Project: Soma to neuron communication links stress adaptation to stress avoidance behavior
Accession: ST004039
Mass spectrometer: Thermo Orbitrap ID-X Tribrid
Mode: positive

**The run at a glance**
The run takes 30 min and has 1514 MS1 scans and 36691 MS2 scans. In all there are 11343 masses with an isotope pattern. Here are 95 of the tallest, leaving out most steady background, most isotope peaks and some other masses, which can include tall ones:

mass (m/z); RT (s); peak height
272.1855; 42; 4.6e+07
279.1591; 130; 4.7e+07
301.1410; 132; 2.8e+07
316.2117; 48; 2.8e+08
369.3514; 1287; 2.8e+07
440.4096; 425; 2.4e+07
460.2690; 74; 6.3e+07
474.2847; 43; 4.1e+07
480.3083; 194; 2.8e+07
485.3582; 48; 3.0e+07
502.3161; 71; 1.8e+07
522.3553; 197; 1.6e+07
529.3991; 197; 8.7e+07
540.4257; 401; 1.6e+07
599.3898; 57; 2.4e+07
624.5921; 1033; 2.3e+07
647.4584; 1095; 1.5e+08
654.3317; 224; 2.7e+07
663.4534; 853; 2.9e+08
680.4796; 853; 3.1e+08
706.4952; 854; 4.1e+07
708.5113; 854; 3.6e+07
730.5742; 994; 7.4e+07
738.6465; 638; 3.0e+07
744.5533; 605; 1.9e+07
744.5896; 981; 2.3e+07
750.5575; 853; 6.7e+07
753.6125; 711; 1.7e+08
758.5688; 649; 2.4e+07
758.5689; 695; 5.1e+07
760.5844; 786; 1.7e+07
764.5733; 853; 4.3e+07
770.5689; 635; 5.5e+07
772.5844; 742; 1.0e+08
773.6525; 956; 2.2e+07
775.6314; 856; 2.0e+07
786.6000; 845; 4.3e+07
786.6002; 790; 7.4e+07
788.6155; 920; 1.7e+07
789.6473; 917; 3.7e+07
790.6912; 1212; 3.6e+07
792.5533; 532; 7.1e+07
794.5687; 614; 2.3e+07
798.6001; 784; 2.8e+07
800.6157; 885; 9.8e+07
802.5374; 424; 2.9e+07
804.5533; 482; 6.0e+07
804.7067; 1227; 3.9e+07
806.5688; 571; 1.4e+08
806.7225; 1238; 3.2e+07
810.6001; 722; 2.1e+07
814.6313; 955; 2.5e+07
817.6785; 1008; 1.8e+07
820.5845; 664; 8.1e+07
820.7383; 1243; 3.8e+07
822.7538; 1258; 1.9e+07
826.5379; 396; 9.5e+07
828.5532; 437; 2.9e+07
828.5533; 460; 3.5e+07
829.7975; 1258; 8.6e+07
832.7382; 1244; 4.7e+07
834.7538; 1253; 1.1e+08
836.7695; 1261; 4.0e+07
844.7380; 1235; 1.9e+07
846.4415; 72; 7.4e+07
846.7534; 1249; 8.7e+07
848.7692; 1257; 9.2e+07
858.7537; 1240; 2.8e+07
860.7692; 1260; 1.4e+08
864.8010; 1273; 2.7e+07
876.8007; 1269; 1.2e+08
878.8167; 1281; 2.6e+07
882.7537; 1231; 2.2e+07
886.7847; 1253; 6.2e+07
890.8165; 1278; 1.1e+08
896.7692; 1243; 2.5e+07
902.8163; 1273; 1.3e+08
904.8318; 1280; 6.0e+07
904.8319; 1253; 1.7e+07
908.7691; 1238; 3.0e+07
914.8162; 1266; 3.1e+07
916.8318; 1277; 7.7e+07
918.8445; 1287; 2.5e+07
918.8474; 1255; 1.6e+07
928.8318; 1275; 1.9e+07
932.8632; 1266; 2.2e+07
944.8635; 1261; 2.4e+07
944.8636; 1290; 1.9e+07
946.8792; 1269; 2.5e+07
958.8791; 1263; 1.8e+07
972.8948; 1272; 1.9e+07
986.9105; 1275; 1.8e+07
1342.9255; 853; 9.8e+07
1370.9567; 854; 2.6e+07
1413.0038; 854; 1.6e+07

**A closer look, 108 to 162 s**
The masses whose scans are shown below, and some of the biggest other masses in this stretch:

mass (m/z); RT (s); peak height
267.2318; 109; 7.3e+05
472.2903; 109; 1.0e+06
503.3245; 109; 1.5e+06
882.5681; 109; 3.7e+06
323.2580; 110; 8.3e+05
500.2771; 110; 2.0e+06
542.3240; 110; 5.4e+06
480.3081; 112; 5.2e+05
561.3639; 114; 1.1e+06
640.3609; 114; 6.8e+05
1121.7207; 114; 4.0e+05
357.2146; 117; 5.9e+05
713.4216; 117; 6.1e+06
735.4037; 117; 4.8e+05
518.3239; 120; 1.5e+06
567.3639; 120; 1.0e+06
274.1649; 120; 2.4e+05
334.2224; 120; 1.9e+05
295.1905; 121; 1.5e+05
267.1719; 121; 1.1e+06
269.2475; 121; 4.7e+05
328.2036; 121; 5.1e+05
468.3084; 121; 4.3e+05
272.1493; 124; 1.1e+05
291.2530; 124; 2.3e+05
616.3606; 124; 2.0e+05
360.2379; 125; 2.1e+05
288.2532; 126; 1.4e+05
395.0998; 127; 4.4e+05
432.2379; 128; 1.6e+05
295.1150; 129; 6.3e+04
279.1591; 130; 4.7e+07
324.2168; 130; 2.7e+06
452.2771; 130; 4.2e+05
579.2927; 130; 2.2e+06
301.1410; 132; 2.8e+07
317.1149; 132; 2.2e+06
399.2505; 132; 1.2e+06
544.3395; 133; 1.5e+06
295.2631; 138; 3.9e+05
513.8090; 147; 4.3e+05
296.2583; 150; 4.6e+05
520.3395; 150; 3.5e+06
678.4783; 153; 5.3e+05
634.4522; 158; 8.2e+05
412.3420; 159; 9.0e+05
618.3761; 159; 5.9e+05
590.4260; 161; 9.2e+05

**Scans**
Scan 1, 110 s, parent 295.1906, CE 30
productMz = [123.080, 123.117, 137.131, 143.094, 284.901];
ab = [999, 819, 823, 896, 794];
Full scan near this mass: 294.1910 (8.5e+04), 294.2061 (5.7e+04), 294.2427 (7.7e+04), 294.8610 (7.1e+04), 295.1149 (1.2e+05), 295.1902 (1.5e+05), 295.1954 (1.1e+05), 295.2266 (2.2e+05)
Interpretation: Tentative composition C17H27O4+. This scan alone may not settle the call. The spectrum may be mixed.

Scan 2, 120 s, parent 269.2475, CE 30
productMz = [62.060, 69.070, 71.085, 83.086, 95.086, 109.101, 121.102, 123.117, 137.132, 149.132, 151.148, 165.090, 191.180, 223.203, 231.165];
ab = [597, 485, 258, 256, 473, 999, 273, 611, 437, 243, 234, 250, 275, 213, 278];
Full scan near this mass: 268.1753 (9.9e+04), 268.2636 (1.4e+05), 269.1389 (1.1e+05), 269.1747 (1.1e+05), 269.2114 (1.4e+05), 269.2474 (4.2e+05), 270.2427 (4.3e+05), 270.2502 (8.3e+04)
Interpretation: C17H33O2+; most likely C17H32O2 as [M+H]+. No structure assigned. Estimated probability 0.72.
Annotated peaks:
  m/z 69.070 C5H9+
  m/z 71.085 C5H11+ loss of C12H22O2
  m/z 83.086 C6H11+ loss of C11H22O2
  m/z 95.086 C7H11+ loss of C10H22O2
  m/z 109.101 C8H13+ loss of C9H20O2
  m/z 121.102 C9H13+
  m/z 123.117 C9H15+ loss of C8H18O2
  m/z 137.132 C10H17+ loss of C7H16O2
  m/z 151.148 C11H19+ loss of C6H14O2
  m/z 191.180 C14H23+

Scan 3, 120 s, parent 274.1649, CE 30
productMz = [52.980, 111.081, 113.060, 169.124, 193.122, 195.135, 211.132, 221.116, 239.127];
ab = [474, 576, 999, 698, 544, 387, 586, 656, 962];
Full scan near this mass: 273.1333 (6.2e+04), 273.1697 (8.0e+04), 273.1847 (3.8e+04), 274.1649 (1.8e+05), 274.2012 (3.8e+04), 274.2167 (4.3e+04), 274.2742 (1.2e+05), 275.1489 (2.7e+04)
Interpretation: C13H24NO5+; most likely C13H20O5 as [M+NH4]+. No structure assigned. Estimated probability 0.92.
Annotated peaks:
  m/z 111.081 C7H11O+ loss of C6H13NO4
  m/z 113.060 C6H9O2+ loss of C7H15NO3
  m/z 193.122 C12H17O2+
  m/z 211.132 C12H19O3+ loss of CH5NO2
  m/z 221.116 C13H17O3+ loss of 2 H2O + NH3
  m/z 239.127 C13H19O4+ loss of H2O + NH3

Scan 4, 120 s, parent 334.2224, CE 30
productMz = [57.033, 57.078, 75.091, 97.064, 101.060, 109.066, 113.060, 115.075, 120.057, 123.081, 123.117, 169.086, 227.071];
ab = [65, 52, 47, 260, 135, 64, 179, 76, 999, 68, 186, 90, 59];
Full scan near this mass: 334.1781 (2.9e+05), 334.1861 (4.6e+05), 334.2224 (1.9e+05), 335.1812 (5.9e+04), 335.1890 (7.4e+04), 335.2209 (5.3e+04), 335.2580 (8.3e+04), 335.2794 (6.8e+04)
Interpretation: C16H32NO6+; most likely C16H28O6 as [M+NH4]+. No structure assigned. Estimated probability 0.72. The spectrum may be mixed.
Annotated peaks:
  m/z 57.033 C3H5O+
  m/z 97.064 C6H9O+
  m/z 101.060 C5H9O2+
  m/z 109.066 C7H9O+
  m/z 113.060 C6H9O2+
  m/z 115.075 C6H11O2+
  m/z 120.057 C8H8O+•
  m/z 123.081 C8H11O+
  m/z 123.117 C9H15+
  m/z 169.086 C9H13O3+

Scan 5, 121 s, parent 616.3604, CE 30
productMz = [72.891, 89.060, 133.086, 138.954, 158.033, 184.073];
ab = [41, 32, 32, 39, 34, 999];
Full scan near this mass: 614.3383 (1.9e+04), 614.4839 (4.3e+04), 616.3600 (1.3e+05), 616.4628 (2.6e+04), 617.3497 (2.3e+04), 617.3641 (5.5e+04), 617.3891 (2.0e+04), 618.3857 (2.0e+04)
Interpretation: Tentative formulas, best first: C31H55NO9P+ 0.61. If right, neutral C31H54NO9P, [M+H]+. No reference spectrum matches.

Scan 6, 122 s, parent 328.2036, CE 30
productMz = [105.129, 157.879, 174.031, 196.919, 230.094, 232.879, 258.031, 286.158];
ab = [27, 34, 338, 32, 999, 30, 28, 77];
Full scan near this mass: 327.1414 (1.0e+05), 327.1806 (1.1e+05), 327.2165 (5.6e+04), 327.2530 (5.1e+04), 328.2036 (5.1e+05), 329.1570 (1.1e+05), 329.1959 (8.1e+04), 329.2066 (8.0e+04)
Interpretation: Tentative formulas, best first: C17H31NO3P+ 0.17. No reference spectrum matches.

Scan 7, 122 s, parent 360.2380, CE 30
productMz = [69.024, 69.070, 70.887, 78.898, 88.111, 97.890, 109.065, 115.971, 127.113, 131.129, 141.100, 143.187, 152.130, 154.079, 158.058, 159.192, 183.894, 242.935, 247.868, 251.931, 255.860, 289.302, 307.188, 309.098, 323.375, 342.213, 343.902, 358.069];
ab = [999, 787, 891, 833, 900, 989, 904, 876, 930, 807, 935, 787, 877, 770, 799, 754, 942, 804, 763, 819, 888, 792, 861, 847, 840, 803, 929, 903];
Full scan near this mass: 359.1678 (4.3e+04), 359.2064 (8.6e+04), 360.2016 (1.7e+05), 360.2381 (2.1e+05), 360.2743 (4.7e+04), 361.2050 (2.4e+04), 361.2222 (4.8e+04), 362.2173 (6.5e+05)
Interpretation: Tentative composition C18H34NO6+. This scan alone may not settle the call. Much of the strong signal is not assigned to this ion. The spectrum may be mixed.

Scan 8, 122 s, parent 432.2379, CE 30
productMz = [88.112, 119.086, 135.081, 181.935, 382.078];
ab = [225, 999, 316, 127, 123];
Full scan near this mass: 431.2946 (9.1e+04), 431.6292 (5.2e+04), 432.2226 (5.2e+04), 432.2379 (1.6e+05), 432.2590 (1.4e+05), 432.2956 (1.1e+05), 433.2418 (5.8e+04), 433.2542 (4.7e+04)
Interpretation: Tentative composition C24H34NO6+. Estimated probability 0.81. The spectrum may be mixed.
Annotated peaks:
  m/z 88.112 C5H14N+
  m/z 119.086 C9H11+
  m/z 135.081 C9H11O+

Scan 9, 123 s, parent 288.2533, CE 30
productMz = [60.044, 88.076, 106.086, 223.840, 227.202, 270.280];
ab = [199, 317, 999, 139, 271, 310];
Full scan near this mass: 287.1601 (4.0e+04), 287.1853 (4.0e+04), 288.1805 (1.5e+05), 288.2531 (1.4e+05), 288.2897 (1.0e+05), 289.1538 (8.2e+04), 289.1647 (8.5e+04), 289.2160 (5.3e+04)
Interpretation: [M+H]+ of C16H33NO3: Lauryl diethanolamide, CCCCCCCCCCCC(=O)N(CCO)CCO, or an isomer much like it. Estimated probability 0.95.
Annotated peaks:
  m/z 60.044 C2H6NO+
  m/z 88.076 C4H10NO+
  m/z 106.086 C4H12NO2+ loss of C12H22O
Candidates for C16H33NO3 [M+H]+, with the chance of each:
  Lauryl diethanolamide, CCCCCCCCCCCC(=O)N(CCO)CCO, p=0.15
  something else, p=0.85

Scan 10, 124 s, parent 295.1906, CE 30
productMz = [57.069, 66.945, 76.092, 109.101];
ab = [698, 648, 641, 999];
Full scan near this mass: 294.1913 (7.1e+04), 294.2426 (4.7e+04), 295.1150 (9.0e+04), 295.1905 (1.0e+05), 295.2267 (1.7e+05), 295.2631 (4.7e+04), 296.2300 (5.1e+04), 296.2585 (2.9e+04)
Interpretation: The ion is C17H27O4+. This scan alone may not settle the call. Estimated probability 0.92. The spectrum may be mixed.
Annotated peaks:
  m/z 57.069 C4H9+
  m/z 109.101 C8H13+ loss of C9H14O4

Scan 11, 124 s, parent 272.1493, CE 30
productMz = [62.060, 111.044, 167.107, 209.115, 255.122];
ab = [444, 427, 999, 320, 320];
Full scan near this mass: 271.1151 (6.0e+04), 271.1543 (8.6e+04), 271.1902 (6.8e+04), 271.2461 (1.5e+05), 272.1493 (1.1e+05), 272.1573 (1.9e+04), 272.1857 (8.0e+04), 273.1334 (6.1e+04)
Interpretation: Tentative composition C13H22NO5+. This scan alone may not settle the call. Estimated probability 0.81. The spectrum may be mixed.
Annotated peaks:
  m/z 111.044 C6H7O2+ loss of C7H15NO3
  m/z 167.107 C10H15O2+ loss of C3H7NO3
  m/z 255.122 C13H19O5+ loss of NH3

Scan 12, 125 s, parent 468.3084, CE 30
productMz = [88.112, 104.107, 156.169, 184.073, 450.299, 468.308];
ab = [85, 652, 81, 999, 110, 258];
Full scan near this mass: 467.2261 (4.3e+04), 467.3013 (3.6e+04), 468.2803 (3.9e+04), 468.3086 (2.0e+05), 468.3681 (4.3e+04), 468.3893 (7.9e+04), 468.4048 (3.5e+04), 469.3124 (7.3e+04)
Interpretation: lysophosphatidylcholine; LPC 14:0; C22H46NO7P; [M+H]+. Branching and the place of the chain on the backbone are not determined.
Annotated peaks:
  m/z 88.112 C5H14N+
  m/z 104.107 C5H14NO+
  m/z 184.073 C5H15NO4P+
  m/z 468.308 C22H47NO7P+ (precursor)

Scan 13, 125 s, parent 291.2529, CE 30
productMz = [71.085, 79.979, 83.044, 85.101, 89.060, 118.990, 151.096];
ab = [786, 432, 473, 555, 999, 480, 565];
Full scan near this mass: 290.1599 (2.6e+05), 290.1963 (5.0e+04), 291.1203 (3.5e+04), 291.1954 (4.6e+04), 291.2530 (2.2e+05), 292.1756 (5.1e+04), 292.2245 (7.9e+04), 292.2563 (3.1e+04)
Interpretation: C16H35O4+; most likely C16H34O4 as [M+H]+. No structure assigned. Estimated probability 0.94.
Annotated peaks:
  m/z 71.085 C5H11+
  m/z 85.101 C6H13+
  m/z 151.096 C6H15O4+ loss of C10H20
Candidates for C16H34O4 [M+H]+, with the chance of each:
  2-[2-(2-decoxyethoxy)ethoxy]ethanol, CCCCCCCCCCOCCOCCOCCO, p=0.51
  2-[2-[2-(8-methylnonoxy)ethoxy]ethoxy]ethanol, CC(C)CCCCCCCOCCOCCOCCO, p=0.07
  2-[2-[2-(7-methylnonoxy)ethoxy]ethoxy]ethanol, CCC(C)CCCCCCOCCOCCOCCO, p=0.03
  something else, p=0.39

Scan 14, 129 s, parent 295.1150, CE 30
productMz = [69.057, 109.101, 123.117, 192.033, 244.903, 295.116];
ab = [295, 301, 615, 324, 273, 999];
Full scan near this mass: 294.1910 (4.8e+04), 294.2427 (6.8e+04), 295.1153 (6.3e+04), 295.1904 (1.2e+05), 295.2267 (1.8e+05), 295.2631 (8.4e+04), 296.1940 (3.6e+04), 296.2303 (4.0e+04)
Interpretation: Tentative composition C13H20NaO6+. Another ion of the same compound would help confirm this. Estimated probability 0.79. The spectrum may be mixed.
Annotated peaks:
  m/z 109.101 C8H13+ loss of C5H7NaO6
  m/z 123.117 C9H15+ loss of C4H5NaO6
  m/z 295.116 C13H20NaO6+ (precursor)

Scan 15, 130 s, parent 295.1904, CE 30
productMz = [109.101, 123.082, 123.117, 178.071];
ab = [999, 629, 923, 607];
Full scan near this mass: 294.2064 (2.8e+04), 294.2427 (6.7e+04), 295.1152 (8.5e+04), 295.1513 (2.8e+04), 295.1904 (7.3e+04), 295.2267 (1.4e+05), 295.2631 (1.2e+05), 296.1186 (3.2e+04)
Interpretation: The ion is C17H27O4+. Estimated probability 0.96.
Annotated peaks:
  m/z 109.101 C8H13+ loss of C9H14O4
  m/z 123.117 C9H15+ loss of C8H12O4

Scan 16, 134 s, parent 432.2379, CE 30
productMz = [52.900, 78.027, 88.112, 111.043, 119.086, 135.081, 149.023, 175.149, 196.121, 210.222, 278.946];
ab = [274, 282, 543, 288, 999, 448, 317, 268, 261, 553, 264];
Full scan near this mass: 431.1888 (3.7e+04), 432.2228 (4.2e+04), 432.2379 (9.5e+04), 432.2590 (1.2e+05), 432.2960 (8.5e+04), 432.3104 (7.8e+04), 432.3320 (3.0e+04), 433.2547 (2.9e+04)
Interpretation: Tentative composition C24H34NO6+. Estimated probability 0.62. The spectrum may be mixed.
Annotated peaks:
  m/z 88.112 C5H14N+
  m/z 111.043 C6H7O2+
  m/z 119.086 C9H11+
  m/z 135.081 C9H11O+
  m/z 149.023 C8H5O3+
  m/z 210.222 C14H28N+

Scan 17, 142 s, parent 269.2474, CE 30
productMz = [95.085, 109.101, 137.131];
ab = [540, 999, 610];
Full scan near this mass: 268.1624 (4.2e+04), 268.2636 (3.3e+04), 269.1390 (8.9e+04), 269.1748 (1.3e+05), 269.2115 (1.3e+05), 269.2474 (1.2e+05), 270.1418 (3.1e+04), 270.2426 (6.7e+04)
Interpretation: The ion is C17H33O2+. Estimated probability 0.99.
Annotated peaks:
  m/z 95.085 C7H11+ loss of C10H22O2
  m/z 109.101 C8H13+ loss of C9H20O2
  m/z 137.131 C10H17+ loss of C7H16O2
Candidates for C17H32O2 [M+H]+, with the chance of each:
  CCOC(OCC)C1CC2CC(C(C)C)C1CC2C, p=0.09
  CC1CC(C(C)(C)C2CCC(O)C(C)C2)CCC1O, p=0.08
  CC1(O)CCC(C(C)(C)C2CCC(C)(O)CC2)CC1, p=0.04
  something else, p=0.79

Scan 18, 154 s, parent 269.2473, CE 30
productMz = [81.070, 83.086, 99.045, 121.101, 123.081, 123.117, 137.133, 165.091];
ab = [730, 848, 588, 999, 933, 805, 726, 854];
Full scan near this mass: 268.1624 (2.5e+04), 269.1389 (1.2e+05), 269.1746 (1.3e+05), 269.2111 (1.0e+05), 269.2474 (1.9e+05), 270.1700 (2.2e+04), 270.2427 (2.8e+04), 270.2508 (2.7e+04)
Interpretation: Tentative composition C17H33O2+. Estimated probability 0.82. The spectrum may be mixed.
Annotated peaks:
  m/z 81.070 C6H9+ loss of C11H24O2
  m/z 83.086 C6H11+ loss of C11H22O2
  m/z 99.045 C5H7O2+ loss of C12H26
  m/z 121.101 C9H13+
  m/z 123.081 C8H11O+
  m/z 123.117 C9H15+ loss of C8H18O2
  m/z 137.133 C10H17+ loss of C7H16O2
Candidates for C17H32O2 [M+H]+, with the chance of each:
  9Z-Pentadecenyl acetate, CCCCCC=CCCCCCCCCOC(C)=O, p=0.07
  10Z-Pentadecenyl acetate, CCCCC=CCCCCCCCCCOC(C)=O, p=0.04
  omega-Cyclohexylundecanoic acid, O=C(O)CCCCCCCCCCC1CCCCC1, p=0.04
  something else, p=0.85

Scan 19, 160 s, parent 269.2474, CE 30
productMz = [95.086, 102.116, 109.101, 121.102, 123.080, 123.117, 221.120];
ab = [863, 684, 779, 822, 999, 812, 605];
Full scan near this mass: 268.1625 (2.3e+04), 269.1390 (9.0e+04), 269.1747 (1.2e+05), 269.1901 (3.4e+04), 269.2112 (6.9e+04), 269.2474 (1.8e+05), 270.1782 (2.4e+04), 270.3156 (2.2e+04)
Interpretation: Tentative composition C17H33O2+. Estimated probability 0.89. The spectrum may be mixed.
Annotated peaks:
  m/z 95.086 C7H11+ loss of C10H22O2
  m/z 109.101 C8H13+ loss of C9H20O2
  m/z 121.102 C9H13+
  m/z 123.080 C8H11O+
  m/z 123.117 C9H15+ loss of C8H18O2

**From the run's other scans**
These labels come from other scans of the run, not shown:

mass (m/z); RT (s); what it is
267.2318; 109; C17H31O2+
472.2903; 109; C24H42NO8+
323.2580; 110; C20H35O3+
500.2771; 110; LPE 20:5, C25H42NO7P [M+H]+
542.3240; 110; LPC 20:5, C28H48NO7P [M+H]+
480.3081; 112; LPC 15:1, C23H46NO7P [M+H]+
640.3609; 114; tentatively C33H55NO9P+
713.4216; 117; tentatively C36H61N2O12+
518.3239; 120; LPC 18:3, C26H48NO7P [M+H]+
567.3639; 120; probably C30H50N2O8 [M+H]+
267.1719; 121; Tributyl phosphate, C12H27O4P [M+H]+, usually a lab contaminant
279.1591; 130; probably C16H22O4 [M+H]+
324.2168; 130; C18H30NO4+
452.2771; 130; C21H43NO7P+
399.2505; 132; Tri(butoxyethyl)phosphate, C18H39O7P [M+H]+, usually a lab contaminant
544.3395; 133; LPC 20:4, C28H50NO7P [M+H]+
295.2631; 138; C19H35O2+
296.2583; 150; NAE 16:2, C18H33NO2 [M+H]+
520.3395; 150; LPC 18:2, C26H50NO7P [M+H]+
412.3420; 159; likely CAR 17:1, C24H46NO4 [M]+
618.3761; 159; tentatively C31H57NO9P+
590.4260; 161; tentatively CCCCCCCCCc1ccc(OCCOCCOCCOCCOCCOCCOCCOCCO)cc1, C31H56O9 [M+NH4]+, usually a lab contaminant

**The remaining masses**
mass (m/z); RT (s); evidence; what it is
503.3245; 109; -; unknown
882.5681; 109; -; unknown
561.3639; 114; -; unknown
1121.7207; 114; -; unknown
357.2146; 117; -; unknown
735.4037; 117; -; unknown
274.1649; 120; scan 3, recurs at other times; probably C13H20O5 [M+NH4]+ (perhaps background, or a peak's tail)
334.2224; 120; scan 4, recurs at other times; probably C16H28O6 [M+NH4]+ (the spectrum may be mixed) (perhaps background, or a peak's tail)
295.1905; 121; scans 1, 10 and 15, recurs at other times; tentatively C17H27O4+ (the spectrum may be mixed) (perhaps background, or a peak's tail)
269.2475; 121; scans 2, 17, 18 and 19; probably C17H32O2 [M+H]+
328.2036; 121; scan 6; unknown
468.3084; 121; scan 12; LPC 14:0, C22H46NO7P [M+H]+
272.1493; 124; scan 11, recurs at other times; tentatively C13H22NO5+ (the spectrum may be mixed) (perhaps background, or a peak's tail)
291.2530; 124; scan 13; probably C16H34O4 [M+H]+
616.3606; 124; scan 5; unknown
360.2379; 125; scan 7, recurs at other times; tentatively C18H34NO6+ (the spectrum may be mixed) (perhaps background, or a peak's tail)
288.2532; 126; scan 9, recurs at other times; Lauryl diethanolamide or an isomer, C16H33NO3 [M+H]+, usually a lab contaminant (perhaps background, or a peak's tail)
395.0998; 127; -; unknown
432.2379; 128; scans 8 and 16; tentatively C24H34NO6+ (the spectrum may be mixed)
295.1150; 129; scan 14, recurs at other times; tentatively C13H20NaO6+ (the spectrum may be mixed) (perhaps background, or a peak's tail)
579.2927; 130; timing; probably [2M+Na]+ of the molecule that gives 279.1591 (C16H22O4)
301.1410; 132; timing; probably [M+Na]+ of the molecule that gives 279.1591 (C16H22O4)
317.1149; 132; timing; probably [M+K]+ of the molecule that gives 279.1591 (C16H22O4)
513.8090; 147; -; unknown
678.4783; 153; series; likely a PEG-type polymer or detergent, one of a series with steps of C2H4O
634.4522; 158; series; likely a PEG-type polymer or detergent, one of a series with steps of C2H4O

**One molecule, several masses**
- At 130 s, 4 masses probably come from one molecule, C16H22O4: 279.1591 [M+H]+, 301.1410 [M+Na]+, 317.1149 [M+K]+ and 579.2927 [2M+Na]+.